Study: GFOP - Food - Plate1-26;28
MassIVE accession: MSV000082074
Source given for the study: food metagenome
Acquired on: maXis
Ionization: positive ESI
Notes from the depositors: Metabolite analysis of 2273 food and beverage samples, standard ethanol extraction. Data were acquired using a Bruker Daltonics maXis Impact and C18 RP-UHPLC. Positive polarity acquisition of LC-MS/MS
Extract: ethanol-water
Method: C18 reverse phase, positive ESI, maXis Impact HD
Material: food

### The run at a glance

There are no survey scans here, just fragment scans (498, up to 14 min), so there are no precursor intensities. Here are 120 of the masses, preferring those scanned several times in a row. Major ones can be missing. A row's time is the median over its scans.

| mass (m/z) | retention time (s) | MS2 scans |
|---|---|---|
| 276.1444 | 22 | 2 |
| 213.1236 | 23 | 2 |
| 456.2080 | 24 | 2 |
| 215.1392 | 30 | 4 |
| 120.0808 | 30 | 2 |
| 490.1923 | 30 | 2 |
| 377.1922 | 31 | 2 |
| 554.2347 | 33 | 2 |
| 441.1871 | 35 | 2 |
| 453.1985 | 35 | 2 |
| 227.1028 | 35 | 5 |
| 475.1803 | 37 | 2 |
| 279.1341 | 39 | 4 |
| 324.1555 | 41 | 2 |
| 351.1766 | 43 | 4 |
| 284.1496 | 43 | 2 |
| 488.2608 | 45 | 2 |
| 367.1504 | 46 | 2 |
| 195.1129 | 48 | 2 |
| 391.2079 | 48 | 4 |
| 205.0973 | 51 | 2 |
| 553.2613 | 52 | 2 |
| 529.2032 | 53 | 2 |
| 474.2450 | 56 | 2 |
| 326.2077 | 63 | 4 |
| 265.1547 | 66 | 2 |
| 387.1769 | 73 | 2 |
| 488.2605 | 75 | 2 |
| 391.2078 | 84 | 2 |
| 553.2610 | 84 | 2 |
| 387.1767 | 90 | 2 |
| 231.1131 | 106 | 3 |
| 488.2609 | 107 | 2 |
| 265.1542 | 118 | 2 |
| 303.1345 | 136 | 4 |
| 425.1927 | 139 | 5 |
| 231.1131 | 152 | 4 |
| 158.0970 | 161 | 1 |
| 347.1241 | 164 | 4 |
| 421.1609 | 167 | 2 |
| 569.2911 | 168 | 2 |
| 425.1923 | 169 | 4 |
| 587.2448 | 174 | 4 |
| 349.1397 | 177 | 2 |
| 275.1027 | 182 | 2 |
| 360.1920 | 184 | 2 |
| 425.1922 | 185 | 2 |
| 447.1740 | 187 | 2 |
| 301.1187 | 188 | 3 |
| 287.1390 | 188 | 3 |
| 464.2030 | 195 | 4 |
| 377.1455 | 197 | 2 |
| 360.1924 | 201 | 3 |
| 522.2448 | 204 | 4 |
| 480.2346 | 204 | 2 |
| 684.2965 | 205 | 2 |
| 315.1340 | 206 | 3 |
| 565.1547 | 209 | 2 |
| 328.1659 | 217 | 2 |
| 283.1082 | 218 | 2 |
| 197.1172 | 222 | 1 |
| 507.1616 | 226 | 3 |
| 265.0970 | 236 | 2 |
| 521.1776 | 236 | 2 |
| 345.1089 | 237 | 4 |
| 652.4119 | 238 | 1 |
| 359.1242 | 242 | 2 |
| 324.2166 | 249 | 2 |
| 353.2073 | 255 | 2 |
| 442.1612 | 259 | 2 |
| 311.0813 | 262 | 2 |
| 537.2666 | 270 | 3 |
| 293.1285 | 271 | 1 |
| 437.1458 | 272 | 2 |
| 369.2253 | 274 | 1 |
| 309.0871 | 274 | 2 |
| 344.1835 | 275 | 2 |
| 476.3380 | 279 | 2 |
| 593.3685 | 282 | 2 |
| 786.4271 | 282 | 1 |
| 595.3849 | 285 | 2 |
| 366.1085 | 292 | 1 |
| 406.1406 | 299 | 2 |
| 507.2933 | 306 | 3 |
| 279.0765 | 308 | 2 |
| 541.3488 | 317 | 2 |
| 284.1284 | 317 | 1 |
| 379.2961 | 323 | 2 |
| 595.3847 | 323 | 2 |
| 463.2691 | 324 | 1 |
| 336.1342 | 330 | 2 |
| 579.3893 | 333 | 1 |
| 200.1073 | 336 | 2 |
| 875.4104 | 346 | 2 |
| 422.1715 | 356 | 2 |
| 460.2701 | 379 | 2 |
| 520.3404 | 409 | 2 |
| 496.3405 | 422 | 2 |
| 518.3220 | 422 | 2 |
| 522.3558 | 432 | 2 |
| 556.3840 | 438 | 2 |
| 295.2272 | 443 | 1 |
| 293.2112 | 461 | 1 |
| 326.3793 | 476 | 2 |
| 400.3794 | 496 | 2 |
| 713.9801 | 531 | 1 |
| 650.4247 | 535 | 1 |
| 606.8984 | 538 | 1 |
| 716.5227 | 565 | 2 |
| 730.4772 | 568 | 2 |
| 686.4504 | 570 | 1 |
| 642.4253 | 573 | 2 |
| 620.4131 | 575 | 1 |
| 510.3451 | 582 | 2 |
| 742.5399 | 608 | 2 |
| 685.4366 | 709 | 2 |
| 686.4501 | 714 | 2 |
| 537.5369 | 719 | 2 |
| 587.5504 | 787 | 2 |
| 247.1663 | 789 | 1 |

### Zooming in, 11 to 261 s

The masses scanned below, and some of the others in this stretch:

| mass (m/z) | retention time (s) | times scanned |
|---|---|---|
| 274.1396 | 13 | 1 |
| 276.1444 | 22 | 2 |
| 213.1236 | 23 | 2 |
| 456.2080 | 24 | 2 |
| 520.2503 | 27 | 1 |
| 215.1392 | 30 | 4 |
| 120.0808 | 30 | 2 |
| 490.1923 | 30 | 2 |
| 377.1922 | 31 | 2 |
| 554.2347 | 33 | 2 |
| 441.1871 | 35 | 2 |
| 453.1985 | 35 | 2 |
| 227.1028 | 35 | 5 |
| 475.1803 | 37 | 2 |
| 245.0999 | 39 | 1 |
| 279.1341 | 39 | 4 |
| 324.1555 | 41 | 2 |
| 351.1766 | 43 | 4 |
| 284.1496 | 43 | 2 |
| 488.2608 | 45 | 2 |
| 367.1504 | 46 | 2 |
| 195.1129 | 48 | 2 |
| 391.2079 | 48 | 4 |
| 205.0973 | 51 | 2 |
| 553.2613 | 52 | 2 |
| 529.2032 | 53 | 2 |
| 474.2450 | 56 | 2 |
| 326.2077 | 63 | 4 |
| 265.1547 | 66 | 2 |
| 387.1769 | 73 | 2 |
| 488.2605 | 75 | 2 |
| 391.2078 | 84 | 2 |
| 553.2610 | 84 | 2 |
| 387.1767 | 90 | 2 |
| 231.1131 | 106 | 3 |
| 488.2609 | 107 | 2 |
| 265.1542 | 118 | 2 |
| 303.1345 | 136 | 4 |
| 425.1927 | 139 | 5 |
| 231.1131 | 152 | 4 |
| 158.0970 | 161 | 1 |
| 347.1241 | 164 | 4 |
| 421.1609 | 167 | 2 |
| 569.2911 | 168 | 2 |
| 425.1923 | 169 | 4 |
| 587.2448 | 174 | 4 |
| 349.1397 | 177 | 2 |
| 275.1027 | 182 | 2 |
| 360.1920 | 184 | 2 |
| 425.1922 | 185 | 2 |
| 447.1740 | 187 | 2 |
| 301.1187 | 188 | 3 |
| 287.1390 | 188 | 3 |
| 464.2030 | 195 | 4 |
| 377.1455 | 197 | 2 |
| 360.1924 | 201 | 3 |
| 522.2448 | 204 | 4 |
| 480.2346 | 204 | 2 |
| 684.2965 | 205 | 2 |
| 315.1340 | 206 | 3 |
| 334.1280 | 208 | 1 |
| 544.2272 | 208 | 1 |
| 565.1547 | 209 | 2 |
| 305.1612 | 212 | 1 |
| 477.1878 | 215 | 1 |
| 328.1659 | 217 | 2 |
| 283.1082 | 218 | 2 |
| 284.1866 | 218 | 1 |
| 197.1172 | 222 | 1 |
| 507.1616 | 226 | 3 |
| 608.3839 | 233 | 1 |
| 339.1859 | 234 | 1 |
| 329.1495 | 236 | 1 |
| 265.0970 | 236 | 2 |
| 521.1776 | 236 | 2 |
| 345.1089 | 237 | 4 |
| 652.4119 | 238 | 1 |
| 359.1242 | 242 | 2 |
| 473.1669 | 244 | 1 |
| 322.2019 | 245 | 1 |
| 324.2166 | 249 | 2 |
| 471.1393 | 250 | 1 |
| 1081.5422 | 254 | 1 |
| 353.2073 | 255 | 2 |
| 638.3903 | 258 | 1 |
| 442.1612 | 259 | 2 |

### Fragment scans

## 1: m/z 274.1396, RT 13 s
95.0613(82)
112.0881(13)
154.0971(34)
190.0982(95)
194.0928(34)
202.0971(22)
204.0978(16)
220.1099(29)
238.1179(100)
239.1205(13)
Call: Likely formula C11H19N3O5 ([M+H]+, ion C11H20N3O5+).
Structure candidates for C11H19N3O5 [M+H]+, most likely first: 8% O=CC(NCCc1c[nH]cn1)C(O)C(O)C(O)CO (in silico) | 5% O=C(CNCCc1cnc[nH]1)C(O)C(O)C(O)CO (in silico) | 87% none of these
Peak assignments: 204.0978 = C7H14N3O4+ loss of C4H6O | 202.0971 = C11H12N3O+ | 194.0928 = C9H12N3O2+ | 190.0982 = C10H12N3O+ | 154.0971 = C7H12N3O+ loss of C4H8O4 | 95.0613 = C5H7N2+ loss of C6H13NO5

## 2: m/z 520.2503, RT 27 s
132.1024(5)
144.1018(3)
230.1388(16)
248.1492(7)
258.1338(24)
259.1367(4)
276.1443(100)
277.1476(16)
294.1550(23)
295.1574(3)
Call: Ranked ion formulas (unconfirmed): C23H42N3O6S2+ 0.13.

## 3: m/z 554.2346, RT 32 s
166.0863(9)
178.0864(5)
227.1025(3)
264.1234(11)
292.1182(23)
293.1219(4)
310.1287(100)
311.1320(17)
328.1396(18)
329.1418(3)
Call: Ranked ion formulas (unconfirmed): C25H36N3O11+ 0.08.

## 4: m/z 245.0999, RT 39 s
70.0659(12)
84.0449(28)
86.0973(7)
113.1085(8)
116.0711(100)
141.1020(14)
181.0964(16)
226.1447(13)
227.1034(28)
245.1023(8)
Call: Small ions: 116.0711 C5H10NO2+, 84.0449 C4H6NO+. Commonly read as 84.0449 (glutamate or glutamine fragment), though other structures fit.

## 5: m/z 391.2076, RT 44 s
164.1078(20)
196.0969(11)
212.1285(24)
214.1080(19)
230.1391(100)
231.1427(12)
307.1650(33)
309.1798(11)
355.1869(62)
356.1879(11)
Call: Likely formula C17H30N2O8 ([M+H]+, ion C17H31N2O8+). Likely class: Carboxylic acids and derivatives.
Peak assignments: 355.1869 = C17H27N2O6+ loss of 2 H2O | 307.1650 = C16H23N2O4+ | 230.1391 = C11H20NO4+ loss of C6H11NO4 | 214.1080 = C10H16NO4+ loss of C7H15NO4 | 212.1285 = C11H18NO3+ loss of C6H13NO5 | 196.0969 = C10H14NO3+ loss of C7H17NO5 | 164.1078 = C10H14NO+

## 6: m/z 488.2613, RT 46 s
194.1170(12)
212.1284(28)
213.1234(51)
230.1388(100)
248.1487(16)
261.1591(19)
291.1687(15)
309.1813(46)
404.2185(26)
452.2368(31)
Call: Likely formula C22H37N3O9 ([M+H]+, ion C22H38N3O9+).
Structure candidates for C22H37N3O9 [M+H]+, most likely first: 9% CC(C)CC(NCC(=O)C(O)C(O)C(O)CO)C(=O)N1CCCC1C(=O)N1CCCC1C(=O)O (in silico) | 5% CCC(C)C(NCC(=O)C(O)C(O)C(O)CO)C(=O)N1CCCC1C(=O)N1CCCC1C(=O)O (in silico) | 86% none of these
Peak assignments: 404.2185 = C21H30N3O5+ | 309.1813 = C16H25N2O4+ loss of C6H13NO5 | 261.1591 = C15H21N2O2+ | 248.1487 = C11H22NO5+ | 230.1388 = C11H20NO4+ | 213.1234 = C10H17N2O3+ | 212.1284 = C11H18NO3+ | 194.1170 = C11H16NO2+

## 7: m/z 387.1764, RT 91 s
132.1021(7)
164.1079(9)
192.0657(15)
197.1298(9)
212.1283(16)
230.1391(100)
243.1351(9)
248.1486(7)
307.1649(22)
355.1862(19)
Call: Ranked ion formulas (unconfirmed): C17H27N2O8+ 0.25. Small ions: 132.1021 C6H14NO2+.

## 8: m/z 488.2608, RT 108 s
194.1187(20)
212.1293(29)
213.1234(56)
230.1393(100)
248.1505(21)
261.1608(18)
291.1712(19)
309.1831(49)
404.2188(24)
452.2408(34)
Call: Likely formula C22H37N3O9 ([M+H]+, ion C22H38N3O9+).
Structure candidates for C22H37N3O9 [M+H]+, most likely first: 9% CC(C)CC(NCC(=O)C(O)C(O)C(O)CO)C(=O)N1CCCC1C(=O)N1CCCC1C(=O)O (in silico) | 5% CCC(C)C(NCC(=O)C(O)C(O)C(O)CO)C(=O)N1CCCC1C(=O)N1CCCC1C(=O)O (in silico) | 86% none of these
Peak assignments: 452.2408 = C22H34N3O7+ loss of 2 H2O | 404.2188 = C21H30N3O5+ | 309.1831 = C19H23N3O+• | 291.1712 = C16H23N2O3+ loss of C6H15NO6 | 261.1608 = C15H21N2O2+ | 248.1505 = C11H22NO5+ | 230.1393 = C11H20NO4+ | 213.1234 = C10H17N2O3+ | 212.1293 = C11H18NO3+ | 194.1187 = C11H16NO2+

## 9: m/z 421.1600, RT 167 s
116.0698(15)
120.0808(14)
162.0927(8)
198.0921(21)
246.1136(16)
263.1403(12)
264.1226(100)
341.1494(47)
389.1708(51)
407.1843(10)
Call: Small ions: 120.0808 C8H10N+.

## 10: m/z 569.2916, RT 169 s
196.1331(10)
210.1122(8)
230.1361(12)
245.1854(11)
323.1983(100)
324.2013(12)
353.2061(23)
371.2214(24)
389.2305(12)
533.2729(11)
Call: Neutral losses: C12H20O10 to 245.1854.

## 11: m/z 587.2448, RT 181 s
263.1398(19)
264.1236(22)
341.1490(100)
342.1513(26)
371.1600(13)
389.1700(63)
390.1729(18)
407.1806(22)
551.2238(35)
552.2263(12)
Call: Ion formula probably C26H39N2O13+.
Peak assignments: 551.2238 = C26H35N2O11+ loss of 2 H2O | 407.1806 = C20H27N2O7+ loss of C6H12O6 | 389.1700 = C20H25N2O6+ loss of C6H14O7 | 264.1236 = C14H18NO4+ | 263.1398 = C14H19N2O3+

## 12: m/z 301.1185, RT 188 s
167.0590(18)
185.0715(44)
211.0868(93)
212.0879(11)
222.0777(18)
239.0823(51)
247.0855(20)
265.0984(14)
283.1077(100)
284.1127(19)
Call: Tentatively 3,4,5-trihydroxy-1-(9H-pyrido[3,4-b]indol-1-yl)pentan-1-one, O=C(CC(O)C(O)CO)c1nccc2c1[nH]c1ccccc12 (C16H16N2O4, [M+H]+). Likely class: Harmala alkaloids.
Structure candidates for C16H16N2O4 [M+H]+, most likely first: 53% 3,4,5-trihydroxy-1-(9H-pyrido[3,4-b]indol-1-yl)pentan-1-one, O=C(CC(O)C(O)CO)c1nccc2c1[nH]c1ccccc12 | 47% none of these
Peak assignments: 283.1077 = C16H15N2O3+ loss of H2O | 265.0984 = C16H13N2O2+ loss of 2 H2O | 239.0823 = C14H11N2O2+ loss of C2H6O2 | 211.0868 = C13H11N2O+ loss of C3H6O3 | 185.0715 = C11H9N2O+ loss of C5H8O3

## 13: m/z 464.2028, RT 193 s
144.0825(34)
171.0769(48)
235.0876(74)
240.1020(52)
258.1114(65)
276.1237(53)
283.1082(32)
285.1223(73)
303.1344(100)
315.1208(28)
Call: Likely formula C22H29N3O8 ([M+H]+, ion C22H30N3O8+).
Structure candidates for C22H29N3O8 [M+H]+, most likely first: 8% O=C(CNC(Cc1c[nH]c2ccccc12)C(=O)N1CCCC1C(=O)O)C(O)C(O)C(O)CO (in silico) | 3% NC(Cc1cn(C2OC(CO)C(O)C(O)C2O)c2ccccc12)C(=O)N1CCCC1C(=O)O (in silico) | 89% none of these
Peak assignments: 315.1208 = C16H17N3O4+• | 303.1344 = C16H19N2O4+ loss of C6H11NO4 | 283.1082 = C16H15N2O3+ loss of C6H15NO5 | 276.1237 = C15H18NO4+ loss of C7H12N2O4 | 240.1020 = C15H14NO2+ | 235.0876 = C15H11N2O+ | 171.0769 = C7H11N2O3+

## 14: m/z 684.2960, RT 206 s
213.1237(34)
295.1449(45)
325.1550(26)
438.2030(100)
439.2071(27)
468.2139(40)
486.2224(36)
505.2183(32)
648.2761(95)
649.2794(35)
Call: Neutral losses: 2 H2O to 648.2761.

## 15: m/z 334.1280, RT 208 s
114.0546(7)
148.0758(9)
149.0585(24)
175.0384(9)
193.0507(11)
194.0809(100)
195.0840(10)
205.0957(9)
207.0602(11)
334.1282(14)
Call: Likely formula C17H19NO6 ([M+H]+, ion C17H20NO6+).
Peak assignments: 334.1282 = C17H20NO6+ precursor | 194.0809 = C10H12NO3+ loss of C7H8O3 | 193.0507 = C10H9O4+ loss of C7H11NO2 | 175.0384 = C10H7O3+ loss of C7H13NO3 | 148.0758 = C9H10NO+ loss of C8H10O5 | 114.0546 = C5H8NO2+

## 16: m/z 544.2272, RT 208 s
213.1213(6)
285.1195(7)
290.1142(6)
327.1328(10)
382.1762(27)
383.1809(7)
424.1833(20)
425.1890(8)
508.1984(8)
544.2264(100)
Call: Ion formula probably C25H35N3NaO9+.
Peak assignments: 544.2264 = C25H35N3NaO9+ precursor | 424.1833 = C21H27N3NaO5+ loss of C4H8O4 | 382.1762 = C21H24N3O4+ | 327.1328 = C16H20N2NaO4+ | 290.1142 = C14H16N3O4+ | 285.1195 = C10H21O9+ | 213.1213 = C8H18N2NaO3+

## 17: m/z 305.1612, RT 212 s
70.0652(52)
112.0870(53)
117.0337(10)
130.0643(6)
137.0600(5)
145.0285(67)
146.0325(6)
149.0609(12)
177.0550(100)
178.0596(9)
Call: Likely formula C15H20N4O3 ([M+H]+, ion C15H21N4O3+). Likely class: Cinnamic acids and derivatives.
Structure candidates for C15H20N4O3 [M+H]+, most likely first: 17% COc1cc(C=CC(=O)NC2CCCN2C(=N)N)ccc1O (in silico) | 6% COc1ccc(C=CC(=O)NC2CCCN2C(=N)N)cc1O | 77% none of these
Peak assignments: 177.0550 = C10H9O3+ loss of C5H12N4 | 145.0285 = C9H5O2+ loss of C6H16N4O | 137.0600 = C8H9O2+ loss of C7H12N4O | 130.0643 = C9H8N+ loss of C6H13N3O3 | 117.0337 = C8H5O+ loss of C7H16N4O2 | 112.0870 = C5H10N3+ loss of C10H11NO3 | 70.0652 = C4H8N+

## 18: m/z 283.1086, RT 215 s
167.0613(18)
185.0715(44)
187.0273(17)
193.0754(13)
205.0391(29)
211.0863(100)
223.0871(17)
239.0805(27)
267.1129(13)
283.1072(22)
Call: Likely formula C16H14N2O3 ([M+H]+, ion C16H15N2O3+). Likely class: Harmala alkaloids.
Peak assignments: 283.1072 = C16H15N2O3+ precursor | 223.0871 = C14H11N2O+ loss of C2H4O2 | 211.0863 = C13H11N2O+ loss of C3H4O2 | 193.0754 = C13H9N2+ loss of C3H6O3 | 185.0715 = C11H9N2O+ loss of C5H6O2 | 167.0613 = C11H7N2+ loss of C5H8O3

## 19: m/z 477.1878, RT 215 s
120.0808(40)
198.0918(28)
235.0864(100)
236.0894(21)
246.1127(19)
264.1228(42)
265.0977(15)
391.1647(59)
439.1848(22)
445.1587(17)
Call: Ion formula probably C23H29N2O9+. This scan alone may not settle the call.
Peak assignments: 265.0977 = C16H13N2O2+ | 264.1228 = C14H18NO4+ | 246.1127 = C14H16NO3+ | 235.0864 = C15H11N2O+ | 198.0918 = C13H12NO+ | 120.0808 = C8H10N+

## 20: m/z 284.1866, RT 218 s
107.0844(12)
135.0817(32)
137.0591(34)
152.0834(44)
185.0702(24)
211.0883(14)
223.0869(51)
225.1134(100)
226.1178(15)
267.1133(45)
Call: Ion formula probably C15H26NO4+. This scan alone may not settle the call.

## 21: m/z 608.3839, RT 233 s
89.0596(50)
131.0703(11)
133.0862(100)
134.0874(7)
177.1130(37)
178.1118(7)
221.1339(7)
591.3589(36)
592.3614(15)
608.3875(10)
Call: [M+NH4]+ of C26H54O14. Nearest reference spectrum HO-PEG13-OH, OCCOCCOCCOCCOCCOCCOCCOCCOCCOCCOCCOCCOCCO; the fit is partial, so an isomer is as likely.
Peak assignments: 608.3875 = C26H58NO14+ precursor | 177.1130 = C8H17O4+ | 133.0862 = C6H13O3+ | 89.0596 = C4H9O2+

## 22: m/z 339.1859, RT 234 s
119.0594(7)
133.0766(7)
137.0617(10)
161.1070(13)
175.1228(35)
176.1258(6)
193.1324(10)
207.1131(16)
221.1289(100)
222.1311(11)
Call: Small ions: 161.1070 C10H13N2+, 133.0766 C8H9N2+.

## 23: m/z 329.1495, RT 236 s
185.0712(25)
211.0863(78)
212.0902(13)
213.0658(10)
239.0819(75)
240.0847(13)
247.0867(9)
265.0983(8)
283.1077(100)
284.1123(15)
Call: Likely formula C18H20N2O4 ([M+H]+, ion C18H21N2O4+). Likely class: Harmala alkaloids.
Structure candidates for C18H20N2O4 [M+H]+, most likely first: 12% CCOC(CC(=O)c1nccc2c1[nH]c1ccccc12)C(O)CO (in silico) | 88% none of these
Peak assignments: 283.1077 = C16H15N2O3+ loss of C2H6O | 265.0983 = C16H13N2O2+ | 247.0867 = C16H11N2O+ | 239.0819 = C14H11N2O2+ loss of C4H10O2 | 213.0658 = C12H9N2O2+ loss of C6H12O2 | 211.0863 = C13H11N2O+ loss of C5H10O3 | 185.0712 = C11H9N2O+ loss of C7H12O3

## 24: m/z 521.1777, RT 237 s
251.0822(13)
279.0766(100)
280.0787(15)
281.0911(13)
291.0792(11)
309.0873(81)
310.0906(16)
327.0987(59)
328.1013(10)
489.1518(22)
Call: Ranked ion formulas (unconfirmed): C25H33N2O6S2+ 0.33. Neutral losses: CH4O to 489.1518.

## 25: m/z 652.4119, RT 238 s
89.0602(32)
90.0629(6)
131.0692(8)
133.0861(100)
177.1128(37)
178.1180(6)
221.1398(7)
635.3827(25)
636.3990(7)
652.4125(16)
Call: [M+NH4]+ of C28H58O15, probably HO-PEG14-OH, OCCOCCOCCOCCOCCOCCOCCOCCOCCOCCOCCOCCOCCOCCO. Likely class: Organooxygen compounds.
Structure candidates for C28H58O15 [M+NH4]+, most likely first: 86% HO-PEG14-OH, OCCOCCOCCOCCOCCOCCOCCOCCOCCOCCOCCOCCOCCOCCO | 14% none of these
Peak assignments: 652.4125 = C28H62NO15+ precursor | 177.1128 = C8H17O4+ (*CCOCCOCCOCCO) | 133.0861 = C6H13O3+ (*CCOCCOCCO) | 89.0602 = C4H9O2+ (*CCOCCO)

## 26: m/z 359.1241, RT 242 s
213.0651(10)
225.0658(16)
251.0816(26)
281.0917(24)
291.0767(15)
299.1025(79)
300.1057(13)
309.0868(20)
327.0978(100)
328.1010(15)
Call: Likely formula C18H18N2O6 ([M+H]+, ion C18H19N2O6+).
Peak assignments: 327.0978 = C17H15N2O5+ loss of CH4O | 309.0868 = C17H13N2O4+ | 299.1025 = C16H15N2O4+ loss of C2H4O2 | 291.0767 = C17H11N2O3+ | 281.0917 = C16H13N2O3+ loss of C2H6O3 | 251.0816 = C15H11N2O2+ loss of C3H8O4 | 225.0658 = C13H9N2O2+ loss of C5H10O4

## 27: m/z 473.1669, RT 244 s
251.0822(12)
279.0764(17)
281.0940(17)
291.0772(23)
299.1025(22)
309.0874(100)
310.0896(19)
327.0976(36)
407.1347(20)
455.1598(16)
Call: Likely formula C22H24N4O8 ([M+H]+, ion C22H25N4O8+).
Peak assignments: 407.1347 = C21H19N4O5+ | 327.0976 = C17H15N2O5+ loss of C5H10N2O3 | 309.0874 = C17H13N2O4+ loss of C5H12N2O4 | 299.1025 = C16H15N2O4+ loss of C6H10N2O4 | 291.0772 = C17H11N2O3+ loss of C5H14N2O5 | 279.0764 = C16H11N2O3+ loss of C6H14N2O5 | 251.0822 = C15H11N2O2+

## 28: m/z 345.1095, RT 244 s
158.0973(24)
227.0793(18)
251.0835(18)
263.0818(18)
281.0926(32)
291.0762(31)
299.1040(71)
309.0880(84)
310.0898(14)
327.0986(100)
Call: Likely formula C17H16N2O6 ([M+H]+, ion C17H17N2O6+). Likely class: Harmala alkaloids.
Peak assignments: 327.0986 = C17H15N2O5+ loss of H2O | 309.0880 = C17H13N2O4+ loss of 2 H2O | 299.1040 = C16H15N2O4+ loss of CH2O2 | 291.0762 = C17H11N2O3+ loss of 3 H2O | 281.0926 = C16H13N2O3+ loss of CH2O2 + H2O | 263.0818 = C16H11N2O2+ | 227.0793 = C10H13NO5+• | 158.0973 = C11H12N+ loss of C6H5NO6

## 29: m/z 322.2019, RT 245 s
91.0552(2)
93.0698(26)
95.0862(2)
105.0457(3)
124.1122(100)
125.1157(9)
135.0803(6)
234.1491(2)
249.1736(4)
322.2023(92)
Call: Likely formula C18H27NO4 ([M+H]+, ion C18H28NO4+).
Peak assignments: 322.2023 = C18H28NO4+ precursor | 135.0803 = C9H11O+ loss of C9H17NO3 | 124.1122 = C8H14N+ loss of C10H14O4 | 93.0698 = C7H9+

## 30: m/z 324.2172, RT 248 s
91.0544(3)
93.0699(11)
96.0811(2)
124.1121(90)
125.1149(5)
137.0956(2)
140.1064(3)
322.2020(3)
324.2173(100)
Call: Likely formula C18H29NO4 ([M+H]+, ion C18H30NO4+).
Structure candidates for C18H29NO4 [M+H]+, most likely first: 24% CN1C2CCC1CC(OC(=O)C1C(O)C(O)C3CC1C3(C)C)C2 | 76% none of these
Peak assignments: 324.2173 = C18H30NO4+ precursor | 124.1121 = C8H14N+ | 93.0699 = C7H9+

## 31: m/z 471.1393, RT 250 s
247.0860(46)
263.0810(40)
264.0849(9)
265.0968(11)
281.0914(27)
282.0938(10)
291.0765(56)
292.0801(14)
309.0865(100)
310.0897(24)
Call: Likely formula C23H22N2O9 ([M+H]+, ion C23H23N2O9+).
Peak assignments: 309.0865 = C17H13N2O4+ loss of C6H10O5 | 291.0765 = C17H11N2O3+ loss of C6H12O6 | 281.0914 = C16H13N2O3+ loss of C7H10O6 | 265.0968 = C16H13N2O2+ | 263.0810 = C16H11N2O2+ | 247.0860 = C16H11N2O+

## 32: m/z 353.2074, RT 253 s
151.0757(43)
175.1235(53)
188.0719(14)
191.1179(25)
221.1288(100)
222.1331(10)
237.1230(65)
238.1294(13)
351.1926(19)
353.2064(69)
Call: Ion formula probably C18H29N2O5+.
Peak assignments: 353.2064 = C18H29N2O5+ precursor | 237.1230 = C12H17N2O3+ loss of C6H12O2 | 221.1288 = C12H17N2O2+ loss of C6H12O3 | 191.1179 = C11H15N2O+ loss of C7H14O4 | 175.1235 = C11H15N2+ loss of C7H14O5 | 151.0757 = C9H11O2+

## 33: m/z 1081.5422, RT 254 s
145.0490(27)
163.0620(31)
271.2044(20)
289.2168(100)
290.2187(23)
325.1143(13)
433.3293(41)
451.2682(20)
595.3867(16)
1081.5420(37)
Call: The ion is C51H85O24+. Likely class: Steroids and steroid derivatives.
Peak assignments: 1081.5420 = C51H85O24+ precursor | 595.3867 = C33H55O9+ | 451.2682 = C25H39O7+ | 325.1143 = C12H21O10+ | 289.2168 = C19H29O2+ | 145.0490 = C6H9O4+

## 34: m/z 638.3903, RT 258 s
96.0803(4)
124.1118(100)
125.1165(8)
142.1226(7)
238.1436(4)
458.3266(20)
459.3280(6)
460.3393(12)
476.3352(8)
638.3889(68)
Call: Neutral losses: C6H12O6 to 458.3266. Small ions: 142.1226 C8H16NO+, 124.1118 C8H14N+.

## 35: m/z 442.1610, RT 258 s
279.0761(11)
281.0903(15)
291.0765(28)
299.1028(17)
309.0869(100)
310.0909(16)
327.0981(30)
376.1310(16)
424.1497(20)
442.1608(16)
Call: Likely formula C22H23N3O7 ([M+H]+, ion C22H24N3O7+). Likely class: Harmala alkaloids.
Structure candidates for C22H23N3O7 [M+H]+, most likely first: 17% O=C(CC(O)C(O)CO)c1nc(C(=O)N2CCCC2C(=O)O)cc2c1[nH]c1ccccc12 (in silico) | 83% none of these
Peak assignments: 442.1608 = C22H24N3O7+ precursor | 424.1497 = C22H22N3O6+ loss of H2O | 376.1310 = C21H18N3O4+ | 327.0981 = C17H15N2O5+ loss of C5H9NO2 | 309.0869 = C17H13N2O4+ loss of C5H11NO3 | 299.1028 = C16H15N2O4+ loss of C6H9NO3 | 291.0765 = C17H11N2O3+ loss of C5H13NO4 | 281.0903 = C13H15NO6+• | 279.0761 = C16H11N2O3+ loss of C6H13NO4

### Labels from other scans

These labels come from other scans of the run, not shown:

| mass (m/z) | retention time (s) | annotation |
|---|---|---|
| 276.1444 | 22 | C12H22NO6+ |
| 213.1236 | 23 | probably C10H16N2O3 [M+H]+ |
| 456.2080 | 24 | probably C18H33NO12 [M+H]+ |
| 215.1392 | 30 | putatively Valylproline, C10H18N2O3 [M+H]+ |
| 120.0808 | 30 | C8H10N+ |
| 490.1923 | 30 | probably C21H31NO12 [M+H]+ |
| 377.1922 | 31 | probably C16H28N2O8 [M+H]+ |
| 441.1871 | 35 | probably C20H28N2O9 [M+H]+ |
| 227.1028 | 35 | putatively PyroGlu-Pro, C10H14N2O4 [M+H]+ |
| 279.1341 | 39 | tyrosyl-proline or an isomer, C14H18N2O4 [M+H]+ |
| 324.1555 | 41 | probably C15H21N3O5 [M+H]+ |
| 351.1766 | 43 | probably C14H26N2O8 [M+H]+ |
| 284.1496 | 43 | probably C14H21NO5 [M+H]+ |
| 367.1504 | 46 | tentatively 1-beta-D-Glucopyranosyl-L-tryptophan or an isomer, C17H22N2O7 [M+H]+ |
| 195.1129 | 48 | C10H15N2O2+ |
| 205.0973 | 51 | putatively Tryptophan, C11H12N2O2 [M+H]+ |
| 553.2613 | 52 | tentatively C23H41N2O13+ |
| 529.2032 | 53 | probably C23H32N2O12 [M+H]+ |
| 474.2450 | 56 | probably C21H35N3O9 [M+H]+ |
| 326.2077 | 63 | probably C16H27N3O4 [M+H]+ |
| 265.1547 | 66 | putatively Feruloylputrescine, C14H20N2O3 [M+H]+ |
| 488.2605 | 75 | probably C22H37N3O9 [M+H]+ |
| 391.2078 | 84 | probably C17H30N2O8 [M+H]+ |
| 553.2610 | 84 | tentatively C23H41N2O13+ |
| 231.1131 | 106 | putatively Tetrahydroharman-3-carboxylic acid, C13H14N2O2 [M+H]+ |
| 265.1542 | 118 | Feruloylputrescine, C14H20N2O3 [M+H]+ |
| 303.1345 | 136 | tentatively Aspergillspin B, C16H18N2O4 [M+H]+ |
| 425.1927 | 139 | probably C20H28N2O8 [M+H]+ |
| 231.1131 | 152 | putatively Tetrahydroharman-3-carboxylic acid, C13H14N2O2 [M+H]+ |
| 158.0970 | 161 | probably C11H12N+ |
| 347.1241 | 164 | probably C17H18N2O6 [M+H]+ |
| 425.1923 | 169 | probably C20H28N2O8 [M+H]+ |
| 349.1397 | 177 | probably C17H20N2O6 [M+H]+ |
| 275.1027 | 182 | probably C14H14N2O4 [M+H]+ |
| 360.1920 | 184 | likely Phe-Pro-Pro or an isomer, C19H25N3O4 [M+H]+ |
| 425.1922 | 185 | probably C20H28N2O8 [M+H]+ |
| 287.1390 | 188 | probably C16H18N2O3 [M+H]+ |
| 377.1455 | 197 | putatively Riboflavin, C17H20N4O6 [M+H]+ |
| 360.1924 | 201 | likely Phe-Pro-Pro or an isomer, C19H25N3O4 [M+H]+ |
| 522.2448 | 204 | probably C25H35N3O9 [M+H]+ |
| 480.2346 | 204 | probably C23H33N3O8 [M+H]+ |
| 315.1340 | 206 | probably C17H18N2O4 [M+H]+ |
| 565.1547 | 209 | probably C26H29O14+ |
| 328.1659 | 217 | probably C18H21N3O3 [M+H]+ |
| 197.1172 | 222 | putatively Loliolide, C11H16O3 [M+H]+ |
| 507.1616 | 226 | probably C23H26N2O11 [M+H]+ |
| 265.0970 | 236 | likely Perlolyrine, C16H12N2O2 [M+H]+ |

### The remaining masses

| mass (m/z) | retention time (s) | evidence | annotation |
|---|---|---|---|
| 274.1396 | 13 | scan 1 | probably C11H19N3O5 [M+H]+ |
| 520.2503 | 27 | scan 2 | unknown |
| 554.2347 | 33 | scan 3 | unknown |
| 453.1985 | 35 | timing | probably [2M+H]+ of the molecule that gives 227.1028 (putatively PyroGlu-Pro) |
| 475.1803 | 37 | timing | probably [2M+Na]+ of the molecule that gives 227.1028 (putatively PyroGlu-Pro) |
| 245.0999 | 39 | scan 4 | unknown |
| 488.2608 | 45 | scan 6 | probably C22H37N3O9 [M+H]+ |
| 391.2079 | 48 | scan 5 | probably C17H30N2O8 [M+H]+ |
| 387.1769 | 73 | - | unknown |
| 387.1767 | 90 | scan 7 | unknown |
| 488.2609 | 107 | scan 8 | probably C22H37N3O9 [M+H]+ |
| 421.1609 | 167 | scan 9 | unknown |
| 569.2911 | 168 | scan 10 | unknown |
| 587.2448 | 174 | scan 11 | tentatively C26H39N2O13+ |
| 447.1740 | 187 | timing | probably [M+Na]+ of the molecule that gives 425.1922 (C20H28N2O8) |
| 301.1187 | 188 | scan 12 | tentatively 3,4,5-trihydroxy-1-(9H-pyrido[3,4-b]indol-1-yl)pentan-1-one, C16H16N2O4 [M+H]+ |
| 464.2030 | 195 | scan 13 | probably C22H29N3O8 [M+H]+ |
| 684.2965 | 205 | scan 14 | unknown |
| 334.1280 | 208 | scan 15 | probably C17H19NO6 [M+H]+ |
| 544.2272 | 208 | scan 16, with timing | probably [M+Na]+ of the molecule that gives 522.2448 (C25H35N3O9) |
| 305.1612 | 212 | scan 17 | probably C15H20N4O3 [M+H]+ |
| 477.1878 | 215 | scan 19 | tentatively C23H29N2O9+ |
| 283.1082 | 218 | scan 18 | probably C16H14N2O3 [M+H]+ |
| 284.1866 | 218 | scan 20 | tentatively C15H26NO4+ |
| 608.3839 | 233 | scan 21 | tentatively HO-PEG13-OH or an isomer, C26H54O14 [M+NH4]+, usually a lab contaminant |
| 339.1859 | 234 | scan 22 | unknown |
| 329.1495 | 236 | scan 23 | probably C18H20N2O4 [M+H]+ |
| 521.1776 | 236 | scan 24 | unknown |
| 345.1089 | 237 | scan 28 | probably C17H16N2O6 [M+H]+ |
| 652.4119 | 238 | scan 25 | likely HO-PEG14-OH, C28H58O15 [M+NH4]+, usually a lab contaminant |
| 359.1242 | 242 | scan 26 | probably C18H18N2O6 [M+H]+ |
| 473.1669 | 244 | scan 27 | probably C22H24N4O8 [M+H]+ |
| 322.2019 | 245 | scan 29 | probably C18H27NO4 [M+H]+ |
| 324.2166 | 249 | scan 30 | probably C18H29NO4 [M+H]+ |
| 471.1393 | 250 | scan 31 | probably C23H22N2O9 [M+H]+ |
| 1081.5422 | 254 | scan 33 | C51H85O24+ |
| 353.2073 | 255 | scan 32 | tentatively C18H29N2O5+ |
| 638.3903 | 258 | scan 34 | unknown |
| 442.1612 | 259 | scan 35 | probably C22H23N3O7 [M+H]+ |

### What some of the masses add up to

- At 35 s, 3 masses probably come from one molecule, putatively PyroGlu-Pro (C10H14N2O4): 227.1028 [M+H]+, 453.1985 [2M+H]+ and 475.1803 [2M+Na]+.
- At 185 s, 2 masses probably come from one molecule, C20H28N2O8: 425.1922 [M+H]+ and 447.1740 [M+Na]+.
- At 204 s, 2 masses probably come from one molecule, C25H35N3O9: 522.2448 [M+H]+ and 544.2272 [M+Na]+.